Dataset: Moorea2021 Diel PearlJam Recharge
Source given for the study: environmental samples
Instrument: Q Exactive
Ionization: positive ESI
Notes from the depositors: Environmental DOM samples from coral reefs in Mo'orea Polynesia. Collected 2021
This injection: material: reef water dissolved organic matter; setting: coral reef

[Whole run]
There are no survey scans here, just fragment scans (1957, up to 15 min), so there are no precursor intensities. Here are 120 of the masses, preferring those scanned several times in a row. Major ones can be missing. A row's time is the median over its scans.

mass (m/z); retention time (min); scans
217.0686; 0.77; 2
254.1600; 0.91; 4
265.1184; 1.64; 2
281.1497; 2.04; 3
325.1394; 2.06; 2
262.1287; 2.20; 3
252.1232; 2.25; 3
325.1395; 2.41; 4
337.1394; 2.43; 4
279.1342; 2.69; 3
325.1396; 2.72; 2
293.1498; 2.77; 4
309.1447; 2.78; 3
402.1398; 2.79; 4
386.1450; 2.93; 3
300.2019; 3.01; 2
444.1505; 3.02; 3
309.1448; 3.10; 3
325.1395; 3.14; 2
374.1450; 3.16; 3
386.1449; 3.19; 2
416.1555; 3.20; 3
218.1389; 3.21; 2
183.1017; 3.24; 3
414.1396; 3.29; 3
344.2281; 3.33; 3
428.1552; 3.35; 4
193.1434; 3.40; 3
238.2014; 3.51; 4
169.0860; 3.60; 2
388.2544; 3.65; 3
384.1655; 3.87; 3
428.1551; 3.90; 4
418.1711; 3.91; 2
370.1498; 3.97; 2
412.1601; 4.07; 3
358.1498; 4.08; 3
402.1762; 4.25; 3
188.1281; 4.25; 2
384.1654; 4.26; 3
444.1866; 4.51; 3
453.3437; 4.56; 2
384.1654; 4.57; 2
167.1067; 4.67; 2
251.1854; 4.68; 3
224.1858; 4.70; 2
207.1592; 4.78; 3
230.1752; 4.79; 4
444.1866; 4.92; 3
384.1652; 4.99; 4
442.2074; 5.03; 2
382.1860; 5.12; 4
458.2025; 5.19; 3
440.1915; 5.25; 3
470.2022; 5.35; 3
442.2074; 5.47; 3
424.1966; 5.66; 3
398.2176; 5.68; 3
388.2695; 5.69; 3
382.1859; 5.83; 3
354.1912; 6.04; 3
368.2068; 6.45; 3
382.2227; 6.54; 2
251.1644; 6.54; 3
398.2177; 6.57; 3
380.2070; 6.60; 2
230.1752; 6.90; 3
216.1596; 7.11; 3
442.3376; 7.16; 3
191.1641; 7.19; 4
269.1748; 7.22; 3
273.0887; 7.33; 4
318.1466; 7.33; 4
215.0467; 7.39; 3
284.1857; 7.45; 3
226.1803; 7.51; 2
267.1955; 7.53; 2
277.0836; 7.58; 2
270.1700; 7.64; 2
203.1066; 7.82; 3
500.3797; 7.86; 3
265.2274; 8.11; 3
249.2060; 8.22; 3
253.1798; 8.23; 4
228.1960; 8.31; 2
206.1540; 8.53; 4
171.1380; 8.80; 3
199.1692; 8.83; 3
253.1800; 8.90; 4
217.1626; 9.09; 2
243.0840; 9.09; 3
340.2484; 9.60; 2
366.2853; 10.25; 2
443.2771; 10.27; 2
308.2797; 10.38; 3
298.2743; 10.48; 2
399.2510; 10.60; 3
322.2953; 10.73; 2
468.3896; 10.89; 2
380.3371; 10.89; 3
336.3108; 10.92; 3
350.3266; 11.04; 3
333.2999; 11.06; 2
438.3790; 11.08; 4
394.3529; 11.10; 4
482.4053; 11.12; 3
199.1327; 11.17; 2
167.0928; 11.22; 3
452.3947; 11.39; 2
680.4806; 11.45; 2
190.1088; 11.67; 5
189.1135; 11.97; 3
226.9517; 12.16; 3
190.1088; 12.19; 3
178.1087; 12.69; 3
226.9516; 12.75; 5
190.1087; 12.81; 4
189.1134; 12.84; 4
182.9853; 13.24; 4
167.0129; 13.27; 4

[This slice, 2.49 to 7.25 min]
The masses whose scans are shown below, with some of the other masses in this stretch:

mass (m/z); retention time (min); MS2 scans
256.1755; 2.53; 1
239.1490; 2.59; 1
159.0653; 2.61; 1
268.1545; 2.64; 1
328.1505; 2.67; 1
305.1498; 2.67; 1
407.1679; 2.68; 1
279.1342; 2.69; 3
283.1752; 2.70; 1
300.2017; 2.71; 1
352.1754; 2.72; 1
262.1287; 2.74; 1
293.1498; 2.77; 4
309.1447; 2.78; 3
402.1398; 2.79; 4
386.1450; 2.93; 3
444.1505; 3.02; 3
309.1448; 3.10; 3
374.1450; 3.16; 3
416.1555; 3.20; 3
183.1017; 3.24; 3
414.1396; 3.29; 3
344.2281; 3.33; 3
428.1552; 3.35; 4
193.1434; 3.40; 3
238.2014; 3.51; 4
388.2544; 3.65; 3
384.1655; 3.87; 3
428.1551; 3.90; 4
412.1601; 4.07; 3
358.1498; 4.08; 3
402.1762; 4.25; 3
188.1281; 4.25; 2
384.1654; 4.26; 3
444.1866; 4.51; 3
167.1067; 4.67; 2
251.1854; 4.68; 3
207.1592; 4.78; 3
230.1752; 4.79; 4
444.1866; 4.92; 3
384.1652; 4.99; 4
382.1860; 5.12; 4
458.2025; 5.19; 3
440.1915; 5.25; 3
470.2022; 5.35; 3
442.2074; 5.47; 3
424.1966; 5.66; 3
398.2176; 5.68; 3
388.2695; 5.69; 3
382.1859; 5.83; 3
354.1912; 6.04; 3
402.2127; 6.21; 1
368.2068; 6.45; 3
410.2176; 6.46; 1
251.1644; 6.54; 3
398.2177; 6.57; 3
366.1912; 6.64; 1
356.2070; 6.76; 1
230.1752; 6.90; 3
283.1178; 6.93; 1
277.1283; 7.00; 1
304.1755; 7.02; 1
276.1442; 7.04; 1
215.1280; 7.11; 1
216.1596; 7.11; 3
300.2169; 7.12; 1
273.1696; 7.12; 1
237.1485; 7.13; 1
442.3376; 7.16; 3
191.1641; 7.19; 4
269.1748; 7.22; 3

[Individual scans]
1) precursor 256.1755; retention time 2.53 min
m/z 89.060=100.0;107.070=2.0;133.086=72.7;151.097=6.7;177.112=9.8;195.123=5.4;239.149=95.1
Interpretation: Assigned product ions: 239.149 C10H23O6+, 133.086 C6H13O3+, 89.060 C4H9O2+. Best structure, with high confidence: pentaethylene glycol, OCCOCCOCCOCCOCCO (C10H22O6, [M+NH4]+). Estimated probability 0.91. Likely class: Organooxygen compounds.
Chance of each structure for C10H22O6 [M+NH4]+: pentaethylene glycol, OCCOCCOCCOCCOCCO, p=91% | not listed, p=9%

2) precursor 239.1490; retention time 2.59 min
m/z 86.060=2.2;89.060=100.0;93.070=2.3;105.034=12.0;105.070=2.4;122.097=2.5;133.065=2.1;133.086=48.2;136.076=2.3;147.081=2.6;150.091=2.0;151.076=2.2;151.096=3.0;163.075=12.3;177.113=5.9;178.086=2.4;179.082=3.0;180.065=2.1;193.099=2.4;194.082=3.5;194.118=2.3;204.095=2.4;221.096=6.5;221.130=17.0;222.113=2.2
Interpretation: Elutes with scan 1, and together they fit one molecule, C10H22O6, as [M+NH4]+ there and [M+H]+ here. Peaks explained: 133.086 C6H13O3+, 105.034 C7H5O+, 89.060 C4H9O2+. Tentatively pentaethylene glycol, OCCOCCOCCOCCOCCO (C10H22O6, [M+H]+). Estimated probability 0.66. Likely class: Organooxygen compounds.
Chance of each structure for C10H22O6 [M+H]+: pentaethylene glycol, OCCOCCOCCOCCOCCO, p=66% | not listed, p=34%

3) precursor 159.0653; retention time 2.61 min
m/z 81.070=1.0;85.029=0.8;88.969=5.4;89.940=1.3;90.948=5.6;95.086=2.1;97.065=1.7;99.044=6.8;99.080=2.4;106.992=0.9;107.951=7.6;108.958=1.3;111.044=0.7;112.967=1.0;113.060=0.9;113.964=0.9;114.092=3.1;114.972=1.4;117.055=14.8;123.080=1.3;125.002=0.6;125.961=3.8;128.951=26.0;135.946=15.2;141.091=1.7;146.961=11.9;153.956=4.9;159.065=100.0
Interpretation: Likely inorganic or metal-containing ion. Estimated probability 0.80.

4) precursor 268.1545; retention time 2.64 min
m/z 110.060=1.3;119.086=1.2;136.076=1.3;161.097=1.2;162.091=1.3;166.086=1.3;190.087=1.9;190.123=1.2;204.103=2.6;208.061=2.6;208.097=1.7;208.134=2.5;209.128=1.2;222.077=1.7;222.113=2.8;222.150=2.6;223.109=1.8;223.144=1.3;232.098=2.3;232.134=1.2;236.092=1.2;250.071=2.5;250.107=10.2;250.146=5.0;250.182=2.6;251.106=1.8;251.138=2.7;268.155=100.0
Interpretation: Precursor loses 2 H2O to 232.134, CH2O2 to 222.150, C2H6O to 222.113, C2H4O2 to 208.134. Fragments: 222.150 C13H20NO2+, 222.113 C12H16NO3+, 208.134 C12H18NO2+, 208.097 C11H14NO3+, 204.103 C12H14NO2+, 190.087 C11H12NO2+. Ion formula C14H22NO4+; adduct and structure open.

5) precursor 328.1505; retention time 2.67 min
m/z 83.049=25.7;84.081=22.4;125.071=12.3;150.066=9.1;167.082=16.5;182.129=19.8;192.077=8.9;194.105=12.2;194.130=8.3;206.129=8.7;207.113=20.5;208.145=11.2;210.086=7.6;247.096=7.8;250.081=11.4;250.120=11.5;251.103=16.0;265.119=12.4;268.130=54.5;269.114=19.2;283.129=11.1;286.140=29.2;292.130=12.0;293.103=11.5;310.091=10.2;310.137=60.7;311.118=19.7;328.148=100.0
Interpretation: Precursor loses 2 H2O to 292.130, C2H2O to 286.140, C2H4O2 to 268.130, C8H13NO5 to 125.071. By mass alone: 167.082 C8H11N2O2+, 125.071 C6H9N2O+, 84.081 C5H10N+, 83.049 C5H7O+. No confident formula. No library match.

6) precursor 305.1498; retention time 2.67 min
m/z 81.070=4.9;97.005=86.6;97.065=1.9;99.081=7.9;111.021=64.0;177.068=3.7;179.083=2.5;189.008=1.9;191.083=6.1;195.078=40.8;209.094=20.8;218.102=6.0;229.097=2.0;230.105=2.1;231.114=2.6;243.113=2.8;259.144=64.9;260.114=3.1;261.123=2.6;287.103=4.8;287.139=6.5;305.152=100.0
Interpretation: Precursor loses CH2O2 to 259.144. Tentative composition C16H21N2O4+. A better scan would help confirm this.

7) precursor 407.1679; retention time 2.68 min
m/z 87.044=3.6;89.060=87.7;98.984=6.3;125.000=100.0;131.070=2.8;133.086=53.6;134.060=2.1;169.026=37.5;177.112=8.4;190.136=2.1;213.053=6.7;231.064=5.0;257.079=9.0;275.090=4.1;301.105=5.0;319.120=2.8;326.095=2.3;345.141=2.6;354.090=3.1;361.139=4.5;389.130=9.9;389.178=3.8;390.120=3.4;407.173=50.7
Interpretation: By mass alone: 133.086 C6H13O3+, 89.060 C4H9O2+. Formula candidates: C14H32O11P+ 0.34; C19H28NaO8+ 0.27. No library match.

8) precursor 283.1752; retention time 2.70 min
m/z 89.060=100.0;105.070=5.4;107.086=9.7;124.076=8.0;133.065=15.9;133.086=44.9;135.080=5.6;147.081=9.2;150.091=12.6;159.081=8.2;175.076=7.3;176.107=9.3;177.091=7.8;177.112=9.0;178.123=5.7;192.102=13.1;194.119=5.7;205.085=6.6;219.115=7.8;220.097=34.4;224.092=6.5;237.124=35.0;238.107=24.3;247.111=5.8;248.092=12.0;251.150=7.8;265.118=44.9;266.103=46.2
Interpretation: By mass alone: 133.086 C6H13O3+, 124.076 C7H10NO+, 89.060 C4H9O2+. No confident formula. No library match.

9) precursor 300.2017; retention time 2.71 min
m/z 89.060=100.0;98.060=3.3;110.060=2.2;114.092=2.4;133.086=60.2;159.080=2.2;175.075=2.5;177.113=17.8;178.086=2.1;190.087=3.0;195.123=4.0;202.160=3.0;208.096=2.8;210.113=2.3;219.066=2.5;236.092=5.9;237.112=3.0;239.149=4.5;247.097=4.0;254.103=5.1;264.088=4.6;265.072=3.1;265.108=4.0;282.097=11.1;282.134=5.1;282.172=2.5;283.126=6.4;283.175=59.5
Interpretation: Fragment formulas: 283.175 C12H27O7+, 133.086 C6H13O3+, 89.060 C4H9O2+. Best structure, with high confidence: Hexaethylene glycol, OCCOCCOCCOCCOCCOCCO (C12H26O7, [M+NH4]+). Estimated probability 0.93. Likely class: Organooxygen compounds.
Chance of each structure for C12H26O7 [M+NH4]+: Hexaethylene glycol, OCCOCCOCCOCCOCCOCCO, p=93% | not listed, p=7%

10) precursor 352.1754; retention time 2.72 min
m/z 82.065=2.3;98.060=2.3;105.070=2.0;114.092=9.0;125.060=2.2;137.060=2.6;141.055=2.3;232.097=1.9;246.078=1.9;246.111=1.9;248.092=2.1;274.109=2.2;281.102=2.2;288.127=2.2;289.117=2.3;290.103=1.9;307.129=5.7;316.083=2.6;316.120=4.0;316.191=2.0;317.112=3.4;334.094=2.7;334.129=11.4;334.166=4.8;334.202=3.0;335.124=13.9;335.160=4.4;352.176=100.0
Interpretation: Precursor loses H2O to 334.166. By mass alone: 141.055 C7H9O3+, 137.060 C8H9O2+, 114.092 C6H12NO+, 98.060 C5H8NO+, 82.065 C5H8N+. No confident formula. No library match.

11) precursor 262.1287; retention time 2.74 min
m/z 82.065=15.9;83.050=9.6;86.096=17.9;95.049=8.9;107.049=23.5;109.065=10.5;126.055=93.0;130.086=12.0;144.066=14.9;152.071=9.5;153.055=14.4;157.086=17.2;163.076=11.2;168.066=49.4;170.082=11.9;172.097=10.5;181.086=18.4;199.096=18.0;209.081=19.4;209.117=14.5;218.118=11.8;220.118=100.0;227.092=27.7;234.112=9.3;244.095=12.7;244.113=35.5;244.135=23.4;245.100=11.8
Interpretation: Precursor loses H2O + NH3 to 227.092, C2H2O to 220.118, C6H8O6 to 86.096, C6H12O6 to 82.065. Assigned product ions: 227.092 C11H15O5+, 220.118 C9H18NO5+, 168.066 C8H10NO3+, 126.055 C6H8NO2+. Likely formula C11H19NO6 ([M+H]+, ion C11H20NO6+). Estimated probability 0.82.

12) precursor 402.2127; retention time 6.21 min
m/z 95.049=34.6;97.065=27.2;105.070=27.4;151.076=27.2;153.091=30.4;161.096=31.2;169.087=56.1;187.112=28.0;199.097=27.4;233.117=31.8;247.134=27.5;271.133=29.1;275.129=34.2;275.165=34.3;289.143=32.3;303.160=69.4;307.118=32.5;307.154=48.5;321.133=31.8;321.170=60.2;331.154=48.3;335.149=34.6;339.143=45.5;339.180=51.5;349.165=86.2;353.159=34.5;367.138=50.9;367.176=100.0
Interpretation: Fragment formulas: 367.176 C19H27O7+, 349.165 C19H25O6+, 303.160 C18H23O4+. Likely formula C19H28O8 ([M+NH4]+, ion C19H32NO8+). Estimated probability 0.98.

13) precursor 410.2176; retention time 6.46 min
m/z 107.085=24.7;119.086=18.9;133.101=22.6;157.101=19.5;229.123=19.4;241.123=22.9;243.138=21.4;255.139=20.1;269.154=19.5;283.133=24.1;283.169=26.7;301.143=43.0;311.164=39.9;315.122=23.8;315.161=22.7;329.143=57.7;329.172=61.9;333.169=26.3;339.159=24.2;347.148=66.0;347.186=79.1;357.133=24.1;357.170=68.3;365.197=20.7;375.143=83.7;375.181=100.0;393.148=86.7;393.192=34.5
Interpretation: Peaks explained: 375.181 C21H27O6+, 357.170 C21H25O5+, 347.186 C20H27O5+, 347.148 C19H23O6+. Likely formula C21H28O7 ([M+NH4]+, ion C21H32NO7+). Estimated probability 0.96.

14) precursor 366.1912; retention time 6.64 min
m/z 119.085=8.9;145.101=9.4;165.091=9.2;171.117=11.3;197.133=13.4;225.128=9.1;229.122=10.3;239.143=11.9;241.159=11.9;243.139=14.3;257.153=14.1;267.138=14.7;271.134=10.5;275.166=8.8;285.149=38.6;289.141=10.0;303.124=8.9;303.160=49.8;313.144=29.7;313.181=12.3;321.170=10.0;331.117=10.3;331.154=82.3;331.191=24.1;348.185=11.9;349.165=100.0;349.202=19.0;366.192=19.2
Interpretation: Fragments: 349.165 C19H25O6+, 331.154 C19H23O5+, 303.160 C18H23O4+. Likely formula C19H24O6 ([M+NH4]+, ion C19H28NO6+). Estimated probability 0.97.

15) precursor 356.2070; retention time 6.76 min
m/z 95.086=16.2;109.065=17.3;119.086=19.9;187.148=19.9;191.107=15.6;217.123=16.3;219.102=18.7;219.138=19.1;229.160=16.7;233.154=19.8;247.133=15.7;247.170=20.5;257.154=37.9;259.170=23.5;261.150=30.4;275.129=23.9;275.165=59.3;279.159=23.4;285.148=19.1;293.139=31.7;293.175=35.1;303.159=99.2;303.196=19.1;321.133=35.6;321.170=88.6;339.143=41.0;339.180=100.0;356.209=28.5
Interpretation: Assigned ions: 339.180 C18H27O6+, 321.170 C18H25O5+, 303.159 C18H23O4+, 275.165 C17H23O3+. Likely formula C18H26O6 ([M+NH4]+, ion C18H30NO6+). Estimated probability 0.97.

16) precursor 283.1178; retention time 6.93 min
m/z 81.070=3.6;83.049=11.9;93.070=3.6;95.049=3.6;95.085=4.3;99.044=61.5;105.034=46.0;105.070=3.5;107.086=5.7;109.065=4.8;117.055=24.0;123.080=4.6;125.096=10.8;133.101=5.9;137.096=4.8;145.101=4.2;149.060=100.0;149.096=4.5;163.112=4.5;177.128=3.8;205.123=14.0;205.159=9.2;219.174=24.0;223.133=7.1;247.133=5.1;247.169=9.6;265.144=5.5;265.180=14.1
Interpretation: Likely formula C14H18O6 ([M+H]+, ion C14H19O6+). Estimated probability 0.92.

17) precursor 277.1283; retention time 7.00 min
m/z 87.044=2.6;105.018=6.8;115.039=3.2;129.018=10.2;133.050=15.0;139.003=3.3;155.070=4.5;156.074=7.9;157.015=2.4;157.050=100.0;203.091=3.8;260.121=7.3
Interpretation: Neutral losses: C3H6O2 (methyl acetate or propionic acid) to 203.091. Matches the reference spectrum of Triethyl citrate. Formula C12H20O7, ion [M+H]+, structure C(=O)(OCC)C(O)(CC(=O)OCC)CC(=O)OCC. Class: Carboxylic acids and derivatives.

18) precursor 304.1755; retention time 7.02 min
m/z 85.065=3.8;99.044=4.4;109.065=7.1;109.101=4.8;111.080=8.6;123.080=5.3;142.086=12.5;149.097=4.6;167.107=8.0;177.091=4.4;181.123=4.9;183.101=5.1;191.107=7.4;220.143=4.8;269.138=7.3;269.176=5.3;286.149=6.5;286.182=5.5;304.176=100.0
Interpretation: Precursor loses H2O + NH3 to 269.138. Peaks explained: 269.138 C14H21O5+, 191.107 C12H15O2+, 167.107 C10H15O2+, 142.086 C7H12NO2+, 111.080 C7H11O+, 109.065 C7H9O+. Tentative composition C14H26NO6+. Estimated probability 0.70.

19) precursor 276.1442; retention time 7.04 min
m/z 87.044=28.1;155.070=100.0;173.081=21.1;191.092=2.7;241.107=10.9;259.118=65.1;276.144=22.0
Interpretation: Peaks explained: 259.118 C12H19O6+, 241.107 C12H17O5+, 173.081 C8H13O4+, 155.070 C8H11O3+, 87.044 C4H7O2+. Ion formula C12H22NO6+; adduct and structure open. Estimated probability 1.00.

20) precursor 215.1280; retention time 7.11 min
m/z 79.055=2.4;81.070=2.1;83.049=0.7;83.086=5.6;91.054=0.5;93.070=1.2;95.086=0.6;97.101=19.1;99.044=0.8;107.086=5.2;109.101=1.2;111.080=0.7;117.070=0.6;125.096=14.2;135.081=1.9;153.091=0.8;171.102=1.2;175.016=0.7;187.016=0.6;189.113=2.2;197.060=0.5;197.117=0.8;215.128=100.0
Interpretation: Assigned product ions: 189.113 C9H17O4+, 125.096 C8H13O+, 107.086 C8H11+, 97.101 C7H13+, 83.086 C6H11+, 79.055 C6H7+. Ion formula C11H19O4+; adduct and structure open. Estimated probability 1.00.

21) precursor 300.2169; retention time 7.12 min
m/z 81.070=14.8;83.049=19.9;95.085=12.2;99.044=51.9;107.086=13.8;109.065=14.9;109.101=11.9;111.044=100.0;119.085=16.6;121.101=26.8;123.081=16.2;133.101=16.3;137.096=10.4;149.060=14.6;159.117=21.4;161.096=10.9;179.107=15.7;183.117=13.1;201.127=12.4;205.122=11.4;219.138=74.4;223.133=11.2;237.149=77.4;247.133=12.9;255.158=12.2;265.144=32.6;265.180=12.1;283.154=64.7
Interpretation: Fragment formulas: 237.149 C14H21O3+, 219.138 C14H19O2+, 111.044 C6H7O2+. Likely formula C16H26O4 ([M+NH4]+, ion C16H30NO4+). Estimated probability 0.86.

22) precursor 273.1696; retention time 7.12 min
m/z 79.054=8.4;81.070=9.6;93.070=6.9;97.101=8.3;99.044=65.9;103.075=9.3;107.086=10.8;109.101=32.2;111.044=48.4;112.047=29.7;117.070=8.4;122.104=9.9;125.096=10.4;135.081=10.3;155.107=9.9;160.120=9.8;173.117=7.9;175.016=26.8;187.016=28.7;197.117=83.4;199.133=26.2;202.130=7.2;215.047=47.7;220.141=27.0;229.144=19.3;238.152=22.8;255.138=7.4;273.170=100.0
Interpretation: Ion formula C14H25O5+; adduct and structure open. This ion alone may not settle the call. Estimated probability 0.94.

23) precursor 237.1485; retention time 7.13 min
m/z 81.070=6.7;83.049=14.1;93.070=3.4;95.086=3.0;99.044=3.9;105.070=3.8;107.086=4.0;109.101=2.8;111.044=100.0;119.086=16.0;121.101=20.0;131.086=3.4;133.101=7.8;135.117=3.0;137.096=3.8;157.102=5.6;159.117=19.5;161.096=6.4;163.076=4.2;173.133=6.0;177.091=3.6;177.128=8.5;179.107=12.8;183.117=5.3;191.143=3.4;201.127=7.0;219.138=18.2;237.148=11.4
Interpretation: Peaks explained: 219.138 C14H19O2+, 179.107 C11H15O2+, 159.117 C12H15+, 121.101 C9H13+, 119.086 C9H11+, 111.044 C6H7O2+. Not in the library, but it fragments like 7-methylidene-10-oxo-4-propan-2-ylundec-5-enoic acid (C=C(C=CC(CCC(=O)O)C(C)C)CCC(C)=O) offset by -16.0313 = -CH4. 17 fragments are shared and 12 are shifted. Likely C14H20O3, observed as [M+H]+. Treat the relationship as a lead only.

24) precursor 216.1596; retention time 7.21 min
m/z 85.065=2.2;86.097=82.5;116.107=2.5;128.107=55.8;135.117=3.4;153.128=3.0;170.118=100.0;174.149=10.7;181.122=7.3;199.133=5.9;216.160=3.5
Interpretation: Peaks explained: 170.118 C9H16NO2+, 86.097 C5H12N+. Best structure, with high confidence: Ethyl 3-(N-butylacetamido)propionate, CCCCN(CCC(=O)OCC)C(C)=O (C11H21NO3, [M+H]+). Estimated probability 0.95. Likely class: Carboxylic acids and derivatives.
Chance of each structure for C11H21NO3 [M+H]+: Ethyl 3-(N-butylacetamido)propionate, CCCCN(CCC(=O)OCC)C(C)=O, p=95% | not listed, p=5%

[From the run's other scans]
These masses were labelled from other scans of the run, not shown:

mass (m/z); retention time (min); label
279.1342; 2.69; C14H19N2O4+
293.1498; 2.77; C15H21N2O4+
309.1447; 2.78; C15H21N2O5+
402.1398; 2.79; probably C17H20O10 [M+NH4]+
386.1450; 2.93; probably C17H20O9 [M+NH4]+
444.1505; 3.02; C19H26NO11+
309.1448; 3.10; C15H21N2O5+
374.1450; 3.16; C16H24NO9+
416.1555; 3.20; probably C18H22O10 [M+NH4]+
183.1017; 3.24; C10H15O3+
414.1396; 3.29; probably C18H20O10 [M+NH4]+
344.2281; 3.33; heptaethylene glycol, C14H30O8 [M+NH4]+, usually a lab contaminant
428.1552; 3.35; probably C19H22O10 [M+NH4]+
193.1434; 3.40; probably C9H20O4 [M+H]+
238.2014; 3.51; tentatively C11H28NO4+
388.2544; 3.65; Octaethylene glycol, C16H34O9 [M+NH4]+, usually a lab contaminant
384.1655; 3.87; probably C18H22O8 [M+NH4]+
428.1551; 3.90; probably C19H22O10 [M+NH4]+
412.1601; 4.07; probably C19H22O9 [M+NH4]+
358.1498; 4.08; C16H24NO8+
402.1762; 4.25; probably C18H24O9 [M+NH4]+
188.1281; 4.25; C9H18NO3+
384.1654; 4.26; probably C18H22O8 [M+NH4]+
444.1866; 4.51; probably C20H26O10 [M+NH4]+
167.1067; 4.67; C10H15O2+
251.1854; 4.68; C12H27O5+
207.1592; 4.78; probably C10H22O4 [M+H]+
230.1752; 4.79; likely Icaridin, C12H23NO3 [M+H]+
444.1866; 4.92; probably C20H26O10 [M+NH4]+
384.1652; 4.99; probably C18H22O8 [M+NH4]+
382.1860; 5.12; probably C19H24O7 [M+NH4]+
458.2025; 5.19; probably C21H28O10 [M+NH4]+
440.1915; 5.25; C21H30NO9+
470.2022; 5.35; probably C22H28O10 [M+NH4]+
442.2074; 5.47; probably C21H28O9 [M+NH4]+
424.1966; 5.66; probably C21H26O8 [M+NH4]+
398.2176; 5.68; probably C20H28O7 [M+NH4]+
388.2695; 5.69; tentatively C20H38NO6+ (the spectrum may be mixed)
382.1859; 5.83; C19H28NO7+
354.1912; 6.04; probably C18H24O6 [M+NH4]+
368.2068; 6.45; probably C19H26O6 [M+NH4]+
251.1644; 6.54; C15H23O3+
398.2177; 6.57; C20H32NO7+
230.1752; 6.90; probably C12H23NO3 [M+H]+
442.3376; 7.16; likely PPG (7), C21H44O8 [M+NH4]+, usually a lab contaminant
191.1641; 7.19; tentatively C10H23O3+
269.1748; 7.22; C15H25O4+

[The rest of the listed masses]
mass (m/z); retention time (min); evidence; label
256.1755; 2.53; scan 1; pentaethylene glycol, C10H22O6 [M+NH4]+, usually a lab contaminant
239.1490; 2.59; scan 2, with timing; probably [M+H]+ of the molecule that gives 256.1755 (pentaethylene glycol), usually a lab contaminant
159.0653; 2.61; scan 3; probably an inorganic or metal-containing ion
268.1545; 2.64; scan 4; probably C14H22NO4+
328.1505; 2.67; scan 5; unknown
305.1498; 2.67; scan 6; tentatively C16H21N2O4+
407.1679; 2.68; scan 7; unknown
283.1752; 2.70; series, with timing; probably [M+H]+ of the molecule that gives 300.2017 (Hexaethylene glycol), usually a lab contaminant
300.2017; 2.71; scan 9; Hexaethylene glycol, C12H26O7 [M+NH4]+, usually a lab contaminant
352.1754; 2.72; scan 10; unknown
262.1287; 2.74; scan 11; probably C11H19NO6 [M+H]+
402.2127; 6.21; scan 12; probably C19H28O8 [M+NH4]+
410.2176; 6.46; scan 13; probably C21H28O7 [M+NH4]+
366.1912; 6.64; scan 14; probably C19H24O6 [M+NH4]+
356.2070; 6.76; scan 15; probably C18H26O6 [M+NH4]+
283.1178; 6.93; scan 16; probably C14H18O6 [M+H]+
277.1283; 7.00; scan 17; putatively Triethyl citrate, C12H20O7 [M+H]+, usually a lab contaminant
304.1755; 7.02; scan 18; tentatively C14H26NO6+
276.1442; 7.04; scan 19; C12H22NO6+
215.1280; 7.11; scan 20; C11H19O4+
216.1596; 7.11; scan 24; Ethyl 3-(N-butylacetamido)propionate, C11H21NO3 [M+H]+
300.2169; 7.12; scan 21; probably C16H26O4 [M+NH4]+
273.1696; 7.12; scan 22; probably C14H25O5+
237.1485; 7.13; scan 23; probably C14H20O3 [M+H]+

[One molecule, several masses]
- At 2.53 min, 2 masses probably come from one molecule, pentaethylene glycol (C10H22O6), usually a lab contaminant: 256.1755 [M+NH4]+ and 239.1490 [M+H]+.
- At 2.71 min, 2 masses probably come from one molecule, Hexaethylene glycol (C12H26O7), usually a lab contaminant: 300.2017 [M+NH4]+ and 283.1752 [M+H]+.